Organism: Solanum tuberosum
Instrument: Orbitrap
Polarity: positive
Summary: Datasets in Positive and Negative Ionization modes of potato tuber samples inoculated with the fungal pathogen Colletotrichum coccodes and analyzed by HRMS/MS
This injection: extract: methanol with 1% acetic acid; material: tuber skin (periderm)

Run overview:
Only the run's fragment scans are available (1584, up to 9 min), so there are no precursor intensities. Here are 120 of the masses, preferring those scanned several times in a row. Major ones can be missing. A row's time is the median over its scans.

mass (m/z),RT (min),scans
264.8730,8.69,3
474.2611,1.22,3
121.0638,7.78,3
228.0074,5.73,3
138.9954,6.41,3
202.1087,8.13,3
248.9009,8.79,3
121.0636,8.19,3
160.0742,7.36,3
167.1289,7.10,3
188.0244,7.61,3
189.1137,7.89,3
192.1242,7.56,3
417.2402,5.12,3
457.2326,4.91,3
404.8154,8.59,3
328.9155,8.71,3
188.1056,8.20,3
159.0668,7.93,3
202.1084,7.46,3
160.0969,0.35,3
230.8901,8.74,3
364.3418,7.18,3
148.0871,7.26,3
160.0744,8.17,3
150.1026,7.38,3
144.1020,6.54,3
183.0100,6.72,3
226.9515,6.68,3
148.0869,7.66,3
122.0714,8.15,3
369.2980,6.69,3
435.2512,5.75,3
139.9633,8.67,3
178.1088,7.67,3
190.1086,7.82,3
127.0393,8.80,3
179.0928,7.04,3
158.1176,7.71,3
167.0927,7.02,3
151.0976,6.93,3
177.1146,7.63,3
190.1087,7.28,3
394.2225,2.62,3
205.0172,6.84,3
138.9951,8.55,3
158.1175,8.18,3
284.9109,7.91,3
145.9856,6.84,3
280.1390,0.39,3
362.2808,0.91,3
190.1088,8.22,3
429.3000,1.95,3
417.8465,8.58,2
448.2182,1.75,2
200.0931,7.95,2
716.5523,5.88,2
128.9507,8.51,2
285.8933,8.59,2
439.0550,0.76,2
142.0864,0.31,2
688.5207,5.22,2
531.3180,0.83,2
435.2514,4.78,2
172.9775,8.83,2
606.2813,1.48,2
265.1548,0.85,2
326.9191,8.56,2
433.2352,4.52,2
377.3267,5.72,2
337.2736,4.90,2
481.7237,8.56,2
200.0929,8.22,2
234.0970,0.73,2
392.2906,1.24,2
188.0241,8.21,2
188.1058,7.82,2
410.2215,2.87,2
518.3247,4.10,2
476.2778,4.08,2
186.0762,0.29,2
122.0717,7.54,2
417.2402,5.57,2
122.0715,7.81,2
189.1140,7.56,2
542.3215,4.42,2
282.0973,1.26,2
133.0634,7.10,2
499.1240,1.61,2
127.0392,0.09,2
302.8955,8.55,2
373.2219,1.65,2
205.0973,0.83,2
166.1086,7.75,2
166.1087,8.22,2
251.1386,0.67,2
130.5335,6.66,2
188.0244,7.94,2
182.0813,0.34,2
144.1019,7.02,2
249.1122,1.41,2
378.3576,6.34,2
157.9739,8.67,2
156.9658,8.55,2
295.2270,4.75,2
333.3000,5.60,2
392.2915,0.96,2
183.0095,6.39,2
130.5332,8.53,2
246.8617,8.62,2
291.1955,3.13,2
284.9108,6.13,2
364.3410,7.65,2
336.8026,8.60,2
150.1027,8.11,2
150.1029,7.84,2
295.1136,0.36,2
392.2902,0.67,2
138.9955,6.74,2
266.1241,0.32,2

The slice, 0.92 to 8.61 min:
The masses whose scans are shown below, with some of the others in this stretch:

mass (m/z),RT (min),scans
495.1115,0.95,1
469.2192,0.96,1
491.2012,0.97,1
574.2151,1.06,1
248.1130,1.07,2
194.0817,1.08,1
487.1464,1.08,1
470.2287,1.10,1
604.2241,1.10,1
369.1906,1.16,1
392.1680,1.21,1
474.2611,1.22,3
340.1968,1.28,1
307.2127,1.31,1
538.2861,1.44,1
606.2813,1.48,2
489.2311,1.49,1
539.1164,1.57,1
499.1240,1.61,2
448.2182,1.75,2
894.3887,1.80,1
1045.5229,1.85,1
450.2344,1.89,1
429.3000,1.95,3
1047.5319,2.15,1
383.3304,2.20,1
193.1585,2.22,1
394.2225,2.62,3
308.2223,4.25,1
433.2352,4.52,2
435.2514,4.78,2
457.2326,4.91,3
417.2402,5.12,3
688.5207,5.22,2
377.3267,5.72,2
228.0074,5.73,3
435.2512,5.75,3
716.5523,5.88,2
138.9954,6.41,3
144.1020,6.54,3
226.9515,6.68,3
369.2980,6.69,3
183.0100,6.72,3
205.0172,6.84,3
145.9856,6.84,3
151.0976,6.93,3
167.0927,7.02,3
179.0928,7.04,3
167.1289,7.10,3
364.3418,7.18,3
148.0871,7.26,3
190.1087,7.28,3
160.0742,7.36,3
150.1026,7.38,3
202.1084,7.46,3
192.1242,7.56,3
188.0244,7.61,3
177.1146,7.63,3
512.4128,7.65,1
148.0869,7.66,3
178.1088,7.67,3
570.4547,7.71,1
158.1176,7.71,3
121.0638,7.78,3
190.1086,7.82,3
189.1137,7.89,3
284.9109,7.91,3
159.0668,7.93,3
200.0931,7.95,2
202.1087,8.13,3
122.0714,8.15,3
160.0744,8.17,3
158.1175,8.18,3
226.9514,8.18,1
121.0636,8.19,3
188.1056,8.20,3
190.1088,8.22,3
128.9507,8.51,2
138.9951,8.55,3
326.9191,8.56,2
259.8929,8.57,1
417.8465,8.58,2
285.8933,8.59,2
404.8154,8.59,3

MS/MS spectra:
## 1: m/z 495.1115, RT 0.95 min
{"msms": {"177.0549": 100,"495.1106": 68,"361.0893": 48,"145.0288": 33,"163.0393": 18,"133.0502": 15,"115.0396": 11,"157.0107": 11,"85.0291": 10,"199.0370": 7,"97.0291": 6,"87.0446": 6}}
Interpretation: Formula candidates: C20H24NaO13+, score 0.80; C26H23O8S+, score 0.12. Top candidate: [M+Na]+ of C20H24O13. Under C20H24NaO13+: peaks explained: 361.0893 C16H18NaO8+, 199.0370 C10H8NaO3+, 177.0549 C10H9O3+, 163.0393 C9H7O3+, 157.0107 C4H6NaO5+, 145.0288 C9H5O2+, 133.0502 C5H9O4+, 115.0396 C5H7O3+, 97.0291 C5H5O2+, 87.0446 C4H7O2+, 85.0291 C4H5O2+.

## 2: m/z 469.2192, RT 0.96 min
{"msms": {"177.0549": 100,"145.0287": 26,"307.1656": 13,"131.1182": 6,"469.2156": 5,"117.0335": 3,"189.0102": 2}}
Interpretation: C22H33N2O9+; most likely C22H32N2O9 as [M+H]+. No structure assigned. Class: Cinnamic acids and derivatives.
Assigned peaks: 131.1182 C6H15N2O+; 145.0287 C9H5O2+; 177.0549 C10H9O3+; 307.1656 C16H23N2O4+; 469.2156 C22H33N2O9+ (precursor)
Structure candidates for C22H32N2O9 [M+H]+, most likely first: COc1cc(C=CC(=O)NCCCCNC(C)=O)ccc1OC1OC(CO)C(O)C(O)C1O (in silico): 0.23; not listed: 0.77

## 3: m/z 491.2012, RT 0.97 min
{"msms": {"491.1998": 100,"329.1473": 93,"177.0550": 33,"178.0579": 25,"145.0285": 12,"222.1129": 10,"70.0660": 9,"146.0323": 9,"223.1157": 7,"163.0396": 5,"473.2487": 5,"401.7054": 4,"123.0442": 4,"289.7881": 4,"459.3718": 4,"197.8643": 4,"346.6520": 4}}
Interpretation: Comes out with scan 2, and together they fit one molecule, C22H32N2O9, as [M+H]+ there and [M+Na]+ here. So this ion is probably C22H32N2NaO9+.
Assigned peaks: 70.0660 C4H8N+; 123.0442 C7H7O2+; 145.0285 C9H5O2+; 163.0396 C9H7O3+; 177.0550 C10H9O3+; 222.1129 C12H16NO3+; 329.1473 C16H22N2NaO4+; 491.1998 C22H32N2NaO9+ (precursor)

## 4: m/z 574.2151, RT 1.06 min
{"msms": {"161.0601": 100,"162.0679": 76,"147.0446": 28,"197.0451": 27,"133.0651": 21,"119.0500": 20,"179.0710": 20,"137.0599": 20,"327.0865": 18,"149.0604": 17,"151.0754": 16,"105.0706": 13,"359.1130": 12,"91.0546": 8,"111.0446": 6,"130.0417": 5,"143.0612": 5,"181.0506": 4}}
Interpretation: C25H36NO14+; most likely C25H32O14 as [M+NH4]+. No structure assigned.
Assigned peaks: 91.0546 C7H7+; 105.0706 C8H9+; 111.0446 C6H7O2+; 119.0500 C8H7O+; 133.0651 C9H9O+; 137.0599 C8H9O2+; 147.0446 C9H7O2+; 149.0604 C9H9O2+; 151.0754 C9H11O2+; 161.0601 C10H9O2+; 162.0679 C10H10O2+•; 179.0710 C10H11O3+; 181.0506 C9H9O4+; 197.0451 C9H9O5+

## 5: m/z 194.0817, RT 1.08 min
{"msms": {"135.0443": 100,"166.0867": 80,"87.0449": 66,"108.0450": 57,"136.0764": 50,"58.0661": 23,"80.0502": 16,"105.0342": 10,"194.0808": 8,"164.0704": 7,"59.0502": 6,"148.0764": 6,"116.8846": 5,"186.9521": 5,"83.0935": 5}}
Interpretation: The ion is C10H12NO3+.
Assigned peaks: 58.0661 C3H8N+; 59.0502 C3H7O+; 80.0502 C5H6N+; 87.0449 C4H7O2+; 105.0342 C7H5O+ (loss of C3H7NO2); 108.0450 C6H6NO+ (loss of C4H6O2); 135.0443 C8H7O2+ (loss of C2H5NO); 136.0764 C8H10NO+ (loss of C2H2O2); 148.0764 C9H10NO+ (loss of CH2O2); 164.0704 C9H10NO2+ (loss of CH2O); 166.0867 C9H12NO2+ (loss of CO); 194.0808 C10H12NO3+ (precursor)
Structure candidates, most likely first: 4-[2-formyl-5-(hydroxymethyl)pyrrol-1-yl]butanoic acid, O=Cc1ccc(CO)n1CCCC(=O)O as [M+H-H2O]+: 0.49; CCC1C(=O)OCc2ccc(C=O)n21 as [M+H]+: 0.09; not listed: 0.42

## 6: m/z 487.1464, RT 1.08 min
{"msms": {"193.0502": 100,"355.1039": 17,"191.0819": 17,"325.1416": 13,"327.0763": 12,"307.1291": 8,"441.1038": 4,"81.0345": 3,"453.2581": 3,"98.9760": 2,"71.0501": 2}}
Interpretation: Neutral losses: C5H8O4 to 355.1039. Formula candidates: C22H23N4O9+, score 0.13.

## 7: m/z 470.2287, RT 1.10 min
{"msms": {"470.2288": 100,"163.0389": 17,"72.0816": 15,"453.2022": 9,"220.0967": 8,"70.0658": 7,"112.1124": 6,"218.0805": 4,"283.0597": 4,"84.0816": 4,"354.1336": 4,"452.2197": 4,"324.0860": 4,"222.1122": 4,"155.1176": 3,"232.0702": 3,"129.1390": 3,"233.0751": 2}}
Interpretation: C25H32N3O6+; most likely C25H31N3O6 as [M+H]+. No structure assigned.
Assigned peaks: 70.0658 C4H8N+; 72.0816 C4H10N+; 84.0816 C5H10N+; 112.1124 C7H14N+; 129.1390 C7H17N2+; 155.1176 C8H15N2O+; 163.0389 C9H7O3+; 220.0967 C12H14NO3+; 222.1122 C12H16NO3+; 232.0702 C8H12N2O6+•; 283.0597 C16H11O5+; 324.0860 C18H14NO5+; 354.1336 C20H20NO5+; 452.2197 C25H30N3O5+ (loss of H2O); 453.2022 C25H29N2O6+ (loss of NH3); 470.2288 C25H32N3O6+ (precursor)

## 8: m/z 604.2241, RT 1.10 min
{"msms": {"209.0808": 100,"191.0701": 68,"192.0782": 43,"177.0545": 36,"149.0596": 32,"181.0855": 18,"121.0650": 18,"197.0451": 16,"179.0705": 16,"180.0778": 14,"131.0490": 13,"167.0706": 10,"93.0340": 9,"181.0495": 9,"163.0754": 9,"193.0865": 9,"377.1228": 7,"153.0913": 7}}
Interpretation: C26H38NO15+; most likely C26H34O15 as [M+NH4]+. No structure assigned.
Assigned peaks: 93.0340 C6H5O+; 121.0650 C8H9O+; 131.0490 C9H7O+; 149.0596 C9H9O2+; 153.0913 C9H13O2+; 163.0754 C10H11O2+; 167.0706 C9H11O3+; 177.0545 C10H9O3+; 179.0705 C10H11O3+; 180.0778 C10H12O3+•; 181.0495 C9H9O4+; 181.0855 C10H13O3+; 191.0701 C11H11O3+; 192.0782 C11H12O3+•; 193.0865 C11H13O3+; 197.0451 C9H9O5+; 209.0808 C11H13O4+; 377.1228 C19H21O8+

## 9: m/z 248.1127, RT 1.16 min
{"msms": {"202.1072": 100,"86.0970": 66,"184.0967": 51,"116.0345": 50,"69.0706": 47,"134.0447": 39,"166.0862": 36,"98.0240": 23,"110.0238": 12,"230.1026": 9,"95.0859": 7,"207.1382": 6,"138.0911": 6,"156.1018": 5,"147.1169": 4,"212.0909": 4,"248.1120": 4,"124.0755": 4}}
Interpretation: C10H18NO6+; most likely C10H17NO6 as [M+H]+. No structure assigned.
Assigned peaks: 69.0706 C5H9+; 86.0970 C5H12N+; 95.0859 C7H11+; 98.0240 C4H4NO2+; 110.0238 C5H4NO2+; 116.0345 C4H6NO3+; 134.0447 C4H8NO4+; 138.0911 C8H12NO+; 156.1018 C8H14NO2+ (loss of C2H4O4); 166.0862 C9H12NO2+; 184.0967 C9H14NO3+ (loss of CH2O2 + H2O); 202.1072 C9H16NO4+ (loss of CH2O2); 230.1026 C10H16NO5+ (loss of H2O); 248.1120 C10H18NO6+ (precursor)
Structure candidates for C10H17NO6 [M+H]+, most likely first: CCC(C)C(NC(=O)C(O)CC(=O)O)C(=O)O (in silico): 0.16; CCC(C)C(NC(=O)CC(O)C(=O)O)C(=O)O: 0.05; not listed: 0.79

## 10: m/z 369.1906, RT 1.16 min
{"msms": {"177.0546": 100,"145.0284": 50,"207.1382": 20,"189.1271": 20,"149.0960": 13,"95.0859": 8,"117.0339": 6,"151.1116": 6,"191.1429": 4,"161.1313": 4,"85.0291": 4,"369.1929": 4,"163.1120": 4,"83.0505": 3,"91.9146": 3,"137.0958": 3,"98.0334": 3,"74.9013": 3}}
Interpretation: C19H29O7+; most likely C19H28O7 as [M+H]+. No structure assigned. Class: Cinnamic acids and derivatives.
Assigned peaks: 85.0291 C4H5O2+; 95.0859 C7H11+; 117.0339 C8H5O+; 145.0284 C9H5O2+; 149.0960 C10H13O+; 151.1116 C10H15O+; 177.0546 C10H9O3+; 189.1271 C13H17O+; 191.1429 C13H19O+; 207.1382 C13H19O2+; 369.1929 C19H29O7+ (precursor)

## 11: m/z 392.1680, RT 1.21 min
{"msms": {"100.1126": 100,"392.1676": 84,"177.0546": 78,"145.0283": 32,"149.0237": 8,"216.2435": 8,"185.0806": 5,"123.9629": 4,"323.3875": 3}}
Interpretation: By mass alone: 100.1126 C6H14N+. Formula candidates: C18H27NNaO7+, score 0.40; C13H31NO10P+, score 0.16.

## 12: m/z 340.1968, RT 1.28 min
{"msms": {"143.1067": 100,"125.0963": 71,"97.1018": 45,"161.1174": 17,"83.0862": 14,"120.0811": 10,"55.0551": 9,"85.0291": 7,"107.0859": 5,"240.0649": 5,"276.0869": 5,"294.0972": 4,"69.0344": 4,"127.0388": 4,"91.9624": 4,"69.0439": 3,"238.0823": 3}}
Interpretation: C14H30NO8+; most likely C14H26O8 as [M+NH4]+. No structure assigned. Class: Fatty Acyls.
Assigned peaks: 55.0551 C4H7+; 83.0862 C6H11+; 85.0291 C4H5O2+; 97.1018 C7H13+; 107.0859 C8H11+; 125.0963 C8H13O+; 143.1067 C8H15O2+; 161.1174 C8H17O3+

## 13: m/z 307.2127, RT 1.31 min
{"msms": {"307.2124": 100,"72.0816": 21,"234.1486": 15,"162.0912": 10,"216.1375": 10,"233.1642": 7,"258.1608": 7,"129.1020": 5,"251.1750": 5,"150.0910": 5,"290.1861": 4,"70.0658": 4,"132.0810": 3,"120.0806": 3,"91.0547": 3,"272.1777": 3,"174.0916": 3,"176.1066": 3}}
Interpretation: C16H27N4O2+ fits the precursor's mass; [M+H]+ of C16H26N4O2. Structure not assigned.
Assigned peaks: 70.0658 C4H8N+; 72.0816 C4H10N+; 91.0547 C7H7+; 120.0806 C8H10N+; 129.1020 C6H13N2O+; 132.0810 C9H10N+; 150.0910 C9H12NO+; 162.0912 C10H12NO+; 174.0916 C11H12NO+; 176.1066 C11H14NO+; 216.1375 C12H16N4+•; 233.1642 C14H21N2O+ (loss of C2H6N2O); 234.1486 C14H20NO2+ (loss of C2H7N3); 251.1750 C14H23N2O2+ (loss of C2H4N2); 258.1608 C15H20N3O+; 272.1777 C16H22N3O+ (loss of H2O + NH3); 290.1861 C16H24N3O2+ (loss of NH3); 307.2124 C16H27N4O2+ (precursor)

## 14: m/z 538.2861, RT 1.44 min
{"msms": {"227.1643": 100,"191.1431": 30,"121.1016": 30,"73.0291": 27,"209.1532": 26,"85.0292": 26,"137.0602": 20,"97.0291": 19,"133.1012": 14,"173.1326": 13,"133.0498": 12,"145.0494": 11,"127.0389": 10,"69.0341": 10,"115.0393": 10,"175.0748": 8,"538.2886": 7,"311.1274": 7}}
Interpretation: C24H44NO12+; most likely C24H40O12 as [M+NH4]+. No structure assigned.
Assigned peaks: 69.0341 C4H5O+; 73.0291 C3H5O2+; 85.0292 C4H5O2+; 97.0291 C5H5O2+; 115.0393 C5H7O3+; 121.1016 C9H13+; 127.0389 C6H7O3+; 133.0498 C5H9O4+; 133.1012 C10H13+; 137.0602 C8H9O2+; 145.0494 C6H9O4+; 173.1326 C13H17+; 175.0748 C11H11O2+; 191.1431 C13H19O+; 209.1532 C13H21O2+; 227.1643 C13H23O3+; 538.2886 C24H44NO12+ (precursor)

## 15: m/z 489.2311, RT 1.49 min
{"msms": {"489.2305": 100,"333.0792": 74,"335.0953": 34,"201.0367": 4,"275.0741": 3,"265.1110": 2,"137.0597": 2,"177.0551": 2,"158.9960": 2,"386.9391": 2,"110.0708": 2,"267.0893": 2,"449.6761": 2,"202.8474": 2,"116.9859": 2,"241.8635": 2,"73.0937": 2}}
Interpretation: C21H38NaO11+; most likely C21H38O11 as [M+Na]+. No structure assigned. Class: Fatty Acyls.
Assigned peaks: 201.0367 C6H10NaO6+; 275.0741 C9H16NaO8+; 333.0792 C11H18NaO10+; 335.0953 C11H20NaO10+; 489.2305 C21H38NaO11+ (precursor)

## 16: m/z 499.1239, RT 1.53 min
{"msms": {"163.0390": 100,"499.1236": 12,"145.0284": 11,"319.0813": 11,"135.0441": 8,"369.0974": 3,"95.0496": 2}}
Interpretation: Putatively Isochlorogenic acid A (C25H24O12, [M+H-H2O]+): O=C(C=Cc1ccc(O)c(O)c1)OC1CC(O)(C(=O)O)CC(OC(=O)C=Cc2ccc(O)c(O)c2)C1O The isomer Cynarin (O=C(C=Cc1ccc(O)c(O)c1)OC1CC(OC(=O)C=Cc2ccc(O)c(O)c2)(C(=O)O)CC(O)C1O) fits about as well. Compound class: Organic oxygen compounds > Organooxygen compounds.
Assigned peaks: 95.0496 C6H7O+; 135.0441 C8H7O2+; 145.0284 C9H5O2+; 163.0390 C9H7O3+; 319.0813 C16H15O7+; 499.1236 C25H23O11+ (precursor)

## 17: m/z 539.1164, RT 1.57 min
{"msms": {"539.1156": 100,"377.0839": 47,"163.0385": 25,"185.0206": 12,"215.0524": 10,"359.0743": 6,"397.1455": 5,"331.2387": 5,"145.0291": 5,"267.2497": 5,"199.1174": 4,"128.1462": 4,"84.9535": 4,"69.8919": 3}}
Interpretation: Isochlorogenic acid A, O=C(C=Cc1ccc(O)c(O)c1)OC1CC(O)(C(=O)O)CC(OC(=O)C=Cc2ccc(O)c(O)c2)C1O or a close isomer (C25H24O12, [M+Na]+).
Assigned peaks: 145.0291 C9H5O2+; 163.0385 C9H7O3+; 185.0206 C9H6NaO3+; 215.0524 C7H12NaO6+; 359.0743 C16H16NaO8+; 377.0839 C16H18NaO9+; 539.1156 C25H24NaO12+ (precursor)
Structure candidates for C25H24O12 [M+Na]+, most likely first: Isochlorogenic acid A, O=C(C=Cc1ccc(O)c(O)c1)OC1CC(O)(C(=O)O)CC(OC(=O)C=Cc2ccc(O)c(O)c2)C1O: 0.36; 3,4-di-O-caffeoylquinic acid, O=C(C=Cc1ccc(O)c(O)c1)OC1CC(O)(C(=O)O)CC(O)C1OC(=O)C=Cc1ccc(O)c(O)c1: 0.10; Cynarin, O=C(C=Cc1ccc(O)c(O)c1)OC1CC(OC(=O)C=Cc2ccc(O)c(O)c2)(C(=O)O)CC(O)C1O: 0.08; 1,4-Dicaffeoylquinic acid, O=C(C=Cc1ccc(O)c(O)c1)OC1C(O)CC(OC(=O)C=Cc2ccc(O)c(O)c2)(C(=O)O)CC1O: 0.04; not listed: 0.42

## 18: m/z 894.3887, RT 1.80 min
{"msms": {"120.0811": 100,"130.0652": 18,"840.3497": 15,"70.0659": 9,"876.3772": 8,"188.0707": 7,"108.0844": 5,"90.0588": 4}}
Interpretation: By mass alone: 130.0652 C9H8N+, 120.0811 C8H10N+, 70.0659 C4H8N+.

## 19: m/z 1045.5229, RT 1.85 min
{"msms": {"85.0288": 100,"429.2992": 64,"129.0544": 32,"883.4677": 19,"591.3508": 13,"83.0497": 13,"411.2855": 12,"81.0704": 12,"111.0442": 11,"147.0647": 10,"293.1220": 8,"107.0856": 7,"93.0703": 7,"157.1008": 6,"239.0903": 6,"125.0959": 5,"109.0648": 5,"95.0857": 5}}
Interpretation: C51H81O22+; most likely C51H80O22 as [M+H]+. No structure assigned. Class: Steroids and steroid derivatives.
Assigned peaks: 81.0704 C6H9+; 83.0497 C5H7O+; 85.0288 C4H5O2+; 93.0703 C7H9+; 95.0857 C7H11+; 107.0856 C8H11+; 109.0648 C7H9O+; 111.0442 C6H7O2+; 125.0959 C8H13O+; 129.0544 C6H9O3+; 147.0647 C6H11O4+; 157.1008 C12H13+; 429.2992 C27H41O4+; 883.4677 C45H71O17+

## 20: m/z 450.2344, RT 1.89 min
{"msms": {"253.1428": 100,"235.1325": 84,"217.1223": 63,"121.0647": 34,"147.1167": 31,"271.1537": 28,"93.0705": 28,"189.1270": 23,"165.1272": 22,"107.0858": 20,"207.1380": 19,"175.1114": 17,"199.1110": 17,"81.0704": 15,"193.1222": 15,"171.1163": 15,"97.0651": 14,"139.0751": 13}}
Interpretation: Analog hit: Atractyloside A | CC(C)(OC1OC(CO)C(O)C(O)C1O)C1CCC(O)(CO)C2CC(=O)C(C)(O)C2C1 | [M+NH4]+ | delta -16.0313 | -CH4. (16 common, 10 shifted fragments) So [M+NH4]+ of C20H32O10. The scaffold is a hypothesis.
Assigned peaks: 81.0704 C6H9+; 93.0705 C7H9+; 97.0651 C6H9O+; 107.0858 C8H11+; 121.0647 C8H9O+; 147.1167 C11H15+; 171.1163 C13H15+; 175.1114 C12H15O+; 189.1270 C13H17O+; 207.1380 C13H19O2+; 217.1223 C14H17O2+; 235.1325 C14H19O3+; 253.1428 C14H21O4+

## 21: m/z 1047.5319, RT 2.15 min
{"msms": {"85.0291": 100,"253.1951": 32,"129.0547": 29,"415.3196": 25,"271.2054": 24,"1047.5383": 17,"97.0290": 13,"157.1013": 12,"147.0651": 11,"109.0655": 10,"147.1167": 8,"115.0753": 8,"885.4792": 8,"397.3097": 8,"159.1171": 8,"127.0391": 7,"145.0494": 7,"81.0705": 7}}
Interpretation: The ion is C51H83O22+. Class: Steroids and steroid derivatives.
Assigned peaks: 81.0705 C6H9+; 85.0291 C4H5O2+; 97.0290 C5H5O2+; 109.0655 C7H9O+; 115.0753 C6H11O2+; 127.0391 C6H7O3+; 129.0547 C6H9O3+; 145.0494 C6H9O4+; 147.0651 C6H11O4+; 147.1167 C11H15+; 157.1013 C12H13+; 159.1171 C12H15+; 253.1951 C19H25+; 271.2054 C19H27O+; 397.3097 C27H41O2+; 415.3196 C27H43O3+; 1047.5383 C51H83O22+ (precursor)

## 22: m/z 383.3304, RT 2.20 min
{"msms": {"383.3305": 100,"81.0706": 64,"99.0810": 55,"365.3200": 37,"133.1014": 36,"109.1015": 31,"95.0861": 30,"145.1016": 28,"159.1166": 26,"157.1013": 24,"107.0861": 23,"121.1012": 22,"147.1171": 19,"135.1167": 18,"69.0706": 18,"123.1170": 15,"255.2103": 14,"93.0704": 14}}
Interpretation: The ion is C27H43O+.
Assigned peaks: 69.0706 C5H9+; 81.0706 C6H9+; 93.0704 C7H9+; 95.0861 C7H11+; 99.0810 C6H11O+; 107.0861 C8H11+; 109.1015 C8H13+; 121.1012 C9H13+; 123.1170 C9H15+; 133.1014 C10H13+; 135.1167 C10H15+; 145.1016 C11H13+; 147.1171 C11H15+; 157.1013 C12H13+; 159.1166 C12H15+; 255.2103 C19H27+; 365.3200 C27H41+ (loss of H2O); 383.3305 C27H43O+ (precursor)
Structure candidates, most likely first: CC(C)CCC(O)C(C)C1=CCC2C3CC=C4CC(O)CCC4(C)C3CCC12C as [M+H-H2O]+: 0.13; 20,22-dihydroxycholesterol, CC(C)CCC(O)C(C)(O)C1CCC2C3CC=C4CC(O)CCC4(C)C3CCC21C as [M+H-2H2O]+: 0.07; not listed: 0.80

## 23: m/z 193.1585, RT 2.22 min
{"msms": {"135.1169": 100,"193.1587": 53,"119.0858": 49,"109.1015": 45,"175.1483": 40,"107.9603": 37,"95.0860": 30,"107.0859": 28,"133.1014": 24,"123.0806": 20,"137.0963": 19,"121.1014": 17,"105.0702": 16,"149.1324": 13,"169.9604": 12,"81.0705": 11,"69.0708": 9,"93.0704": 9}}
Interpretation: The ion is C13H21O+.
Assigned peaks: 69.0708 C5H9+; 81.0705 C6H9+; 93.0704 C7H9+; 95.0860 C7H11+ (loss of C6H10O); 105.0702 C8H9+ (loss of C5H12O); 107.0859 C8H11+ (loss of C5H10O); 109.1015 C8H13+ (loss of C5H8O); 119.0858 C9H11+ (loss of C4H10O); 121.1014 C9H13+ (loss of C4H8O); 123.0806 C8H11O+ (loss of C5H10); 133.1014 C10H13+ (loss of C3H8O); 135.1169 C10H15+ (loss of C3H6O); 137.0963 C9H13O+ (loss of C4H8); 149.1324 C11H17+ (loss of C2H4O); 175.1483 C13H19+ (loss of H2O); 193.1587 C13H21O+ (precursor)

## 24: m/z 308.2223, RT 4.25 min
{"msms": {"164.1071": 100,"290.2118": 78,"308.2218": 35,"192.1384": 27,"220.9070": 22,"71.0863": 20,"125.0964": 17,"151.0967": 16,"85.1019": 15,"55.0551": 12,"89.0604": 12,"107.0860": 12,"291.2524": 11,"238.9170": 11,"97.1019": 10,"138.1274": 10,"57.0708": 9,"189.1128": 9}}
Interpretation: The ion is C18H30NO3+.
Assigned peaks: 55.0551 C4H7+; 57.0708 C4H9+; 71.0863 C5H11+; 85.1019 C6H13+; 97.1019 C7H13+; 107.0860 C8H11+; 125.0964 C8H13O+; 138.1274 C9H16N+; 164.1071 C10H14NO+; 192.1384 C12H18NO+; 290.2118 C18H28NO2+ (loss of H2O); 308.2218 C18H30NO3+ (precursor)

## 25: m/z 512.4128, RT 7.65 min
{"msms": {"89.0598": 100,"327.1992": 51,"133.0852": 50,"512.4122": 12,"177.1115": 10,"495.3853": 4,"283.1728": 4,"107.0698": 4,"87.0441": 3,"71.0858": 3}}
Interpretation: Tentative composition C26H58NO8+. A better scan would help confirm this.

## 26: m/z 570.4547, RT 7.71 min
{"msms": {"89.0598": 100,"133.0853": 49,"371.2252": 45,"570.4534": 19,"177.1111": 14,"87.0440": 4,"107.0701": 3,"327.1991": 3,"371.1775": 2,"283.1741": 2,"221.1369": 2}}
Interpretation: Tentative composition C29H64NO9+. The call may need more than this one scan.
Assigned peaks: 87.0440 C4H7O2+; 89.0598 C4H9O2+; 133.0853 C6H13O3+; 570.4534 C29H64NO9+ (precursor)
Structure candidates for C29H60O9 [M+NH4]+, most likely first: CCCCCCCCCCCCCOCCOCCOCCOCCOCCOCCOCCOCCO: 0.10; not listed: 0.90

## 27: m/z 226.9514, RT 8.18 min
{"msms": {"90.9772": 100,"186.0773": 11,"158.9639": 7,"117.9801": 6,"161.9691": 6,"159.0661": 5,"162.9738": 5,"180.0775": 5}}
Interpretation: Reads as salt cluster ion.

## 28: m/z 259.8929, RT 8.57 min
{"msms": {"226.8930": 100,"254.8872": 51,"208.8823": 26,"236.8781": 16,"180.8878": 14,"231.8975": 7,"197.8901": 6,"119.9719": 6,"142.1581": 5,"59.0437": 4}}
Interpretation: Reads as inorganic or metal-containing ion.

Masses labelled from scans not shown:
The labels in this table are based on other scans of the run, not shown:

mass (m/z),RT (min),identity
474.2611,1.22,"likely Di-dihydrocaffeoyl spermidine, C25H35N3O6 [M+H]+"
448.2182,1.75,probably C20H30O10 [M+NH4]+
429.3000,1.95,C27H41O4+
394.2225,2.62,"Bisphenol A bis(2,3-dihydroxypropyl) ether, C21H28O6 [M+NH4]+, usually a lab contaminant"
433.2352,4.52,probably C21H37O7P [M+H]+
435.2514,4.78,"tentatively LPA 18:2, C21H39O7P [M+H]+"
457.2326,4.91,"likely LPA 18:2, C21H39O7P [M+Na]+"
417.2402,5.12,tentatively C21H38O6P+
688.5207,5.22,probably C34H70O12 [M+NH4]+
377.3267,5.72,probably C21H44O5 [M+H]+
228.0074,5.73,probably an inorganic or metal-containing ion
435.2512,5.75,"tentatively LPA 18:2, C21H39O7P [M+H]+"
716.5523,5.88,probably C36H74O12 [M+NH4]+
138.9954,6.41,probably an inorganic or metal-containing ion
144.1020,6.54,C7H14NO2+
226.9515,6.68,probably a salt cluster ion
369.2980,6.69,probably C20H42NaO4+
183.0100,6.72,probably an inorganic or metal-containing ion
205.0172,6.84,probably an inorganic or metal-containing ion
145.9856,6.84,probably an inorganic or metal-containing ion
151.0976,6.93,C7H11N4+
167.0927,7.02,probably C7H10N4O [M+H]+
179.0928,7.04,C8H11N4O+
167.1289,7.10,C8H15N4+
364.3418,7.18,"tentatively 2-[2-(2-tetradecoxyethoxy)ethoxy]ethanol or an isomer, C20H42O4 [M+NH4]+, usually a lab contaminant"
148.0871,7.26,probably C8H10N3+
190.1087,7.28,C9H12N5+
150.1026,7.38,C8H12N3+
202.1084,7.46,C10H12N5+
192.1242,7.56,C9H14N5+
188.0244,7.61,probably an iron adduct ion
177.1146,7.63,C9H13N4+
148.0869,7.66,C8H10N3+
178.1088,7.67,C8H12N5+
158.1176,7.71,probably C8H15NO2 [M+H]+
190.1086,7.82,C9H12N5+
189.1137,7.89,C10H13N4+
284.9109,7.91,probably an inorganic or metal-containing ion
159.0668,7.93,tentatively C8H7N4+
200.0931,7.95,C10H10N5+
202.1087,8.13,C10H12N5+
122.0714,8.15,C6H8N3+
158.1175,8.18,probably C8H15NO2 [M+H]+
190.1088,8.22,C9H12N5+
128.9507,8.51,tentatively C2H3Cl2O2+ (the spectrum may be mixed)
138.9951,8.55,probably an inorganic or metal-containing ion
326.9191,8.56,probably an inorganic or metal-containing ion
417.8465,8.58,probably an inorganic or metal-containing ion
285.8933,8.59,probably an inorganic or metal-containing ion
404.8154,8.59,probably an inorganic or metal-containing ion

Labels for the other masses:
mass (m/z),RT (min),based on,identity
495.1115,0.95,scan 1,unknown
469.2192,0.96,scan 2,probably C22H32N2O9 [M+H]+
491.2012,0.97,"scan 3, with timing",probably [M+Na]+ of the molecule that gives 469.2192 (C22H32N2O9)
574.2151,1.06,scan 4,probably C25H32O14 [M+NH4]+
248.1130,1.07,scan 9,probably C10H17NO6 [M+H]+
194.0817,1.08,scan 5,C10H12NO3+
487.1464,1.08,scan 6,unknown
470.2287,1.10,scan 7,probably C25H31N3O6 [M+H]+
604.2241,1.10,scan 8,probably C26H34O15 [M+NH4]+
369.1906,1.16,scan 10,probably C19H28O7 [M+H]+
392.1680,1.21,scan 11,unknown
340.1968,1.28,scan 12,probably C14H26O8 [M+NH4]+
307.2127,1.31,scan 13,probably C16H26N4O2 [M+H]+
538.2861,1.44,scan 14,probably C24H40O12 [M+NH4]+
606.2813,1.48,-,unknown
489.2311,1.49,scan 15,probably C21H38O11 [M+Na]+
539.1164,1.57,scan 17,"Isochlorogenic acid A or an isomer, C25H24O12 [M+Na]+"
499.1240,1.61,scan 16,"putatively Isochlorogenic acid A or an isomer, C25H24O12 [M+H-H2O]+"
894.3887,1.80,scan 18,unknown
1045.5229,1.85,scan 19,probably C51H80O22 [M+H]+
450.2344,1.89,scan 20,probably C20H32O10 [M+NH4]+
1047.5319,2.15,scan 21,C51H83O22+
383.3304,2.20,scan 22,C27H43O+
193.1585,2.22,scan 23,C13H21O+
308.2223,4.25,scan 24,C18H30NO3+
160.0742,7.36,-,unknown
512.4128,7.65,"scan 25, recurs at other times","tentatively C26H58NO8+ (perhaps background, or a peak's tail)"
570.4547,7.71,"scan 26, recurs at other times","tentatively C29H64NO9+ (perhaps background, or a peak's tail)"
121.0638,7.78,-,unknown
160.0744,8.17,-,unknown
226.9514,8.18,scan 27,probably a salt cluster ion
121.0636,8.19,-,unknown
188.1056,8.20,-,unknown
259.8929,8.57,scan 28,probably an inorganic or metal-containing ion

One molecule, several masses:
- At 0.96 min, 2 masses probably come from one molecule, C22H32N2O9: 469.2192 [M+H]+ and 491.2012 [M+Na]+.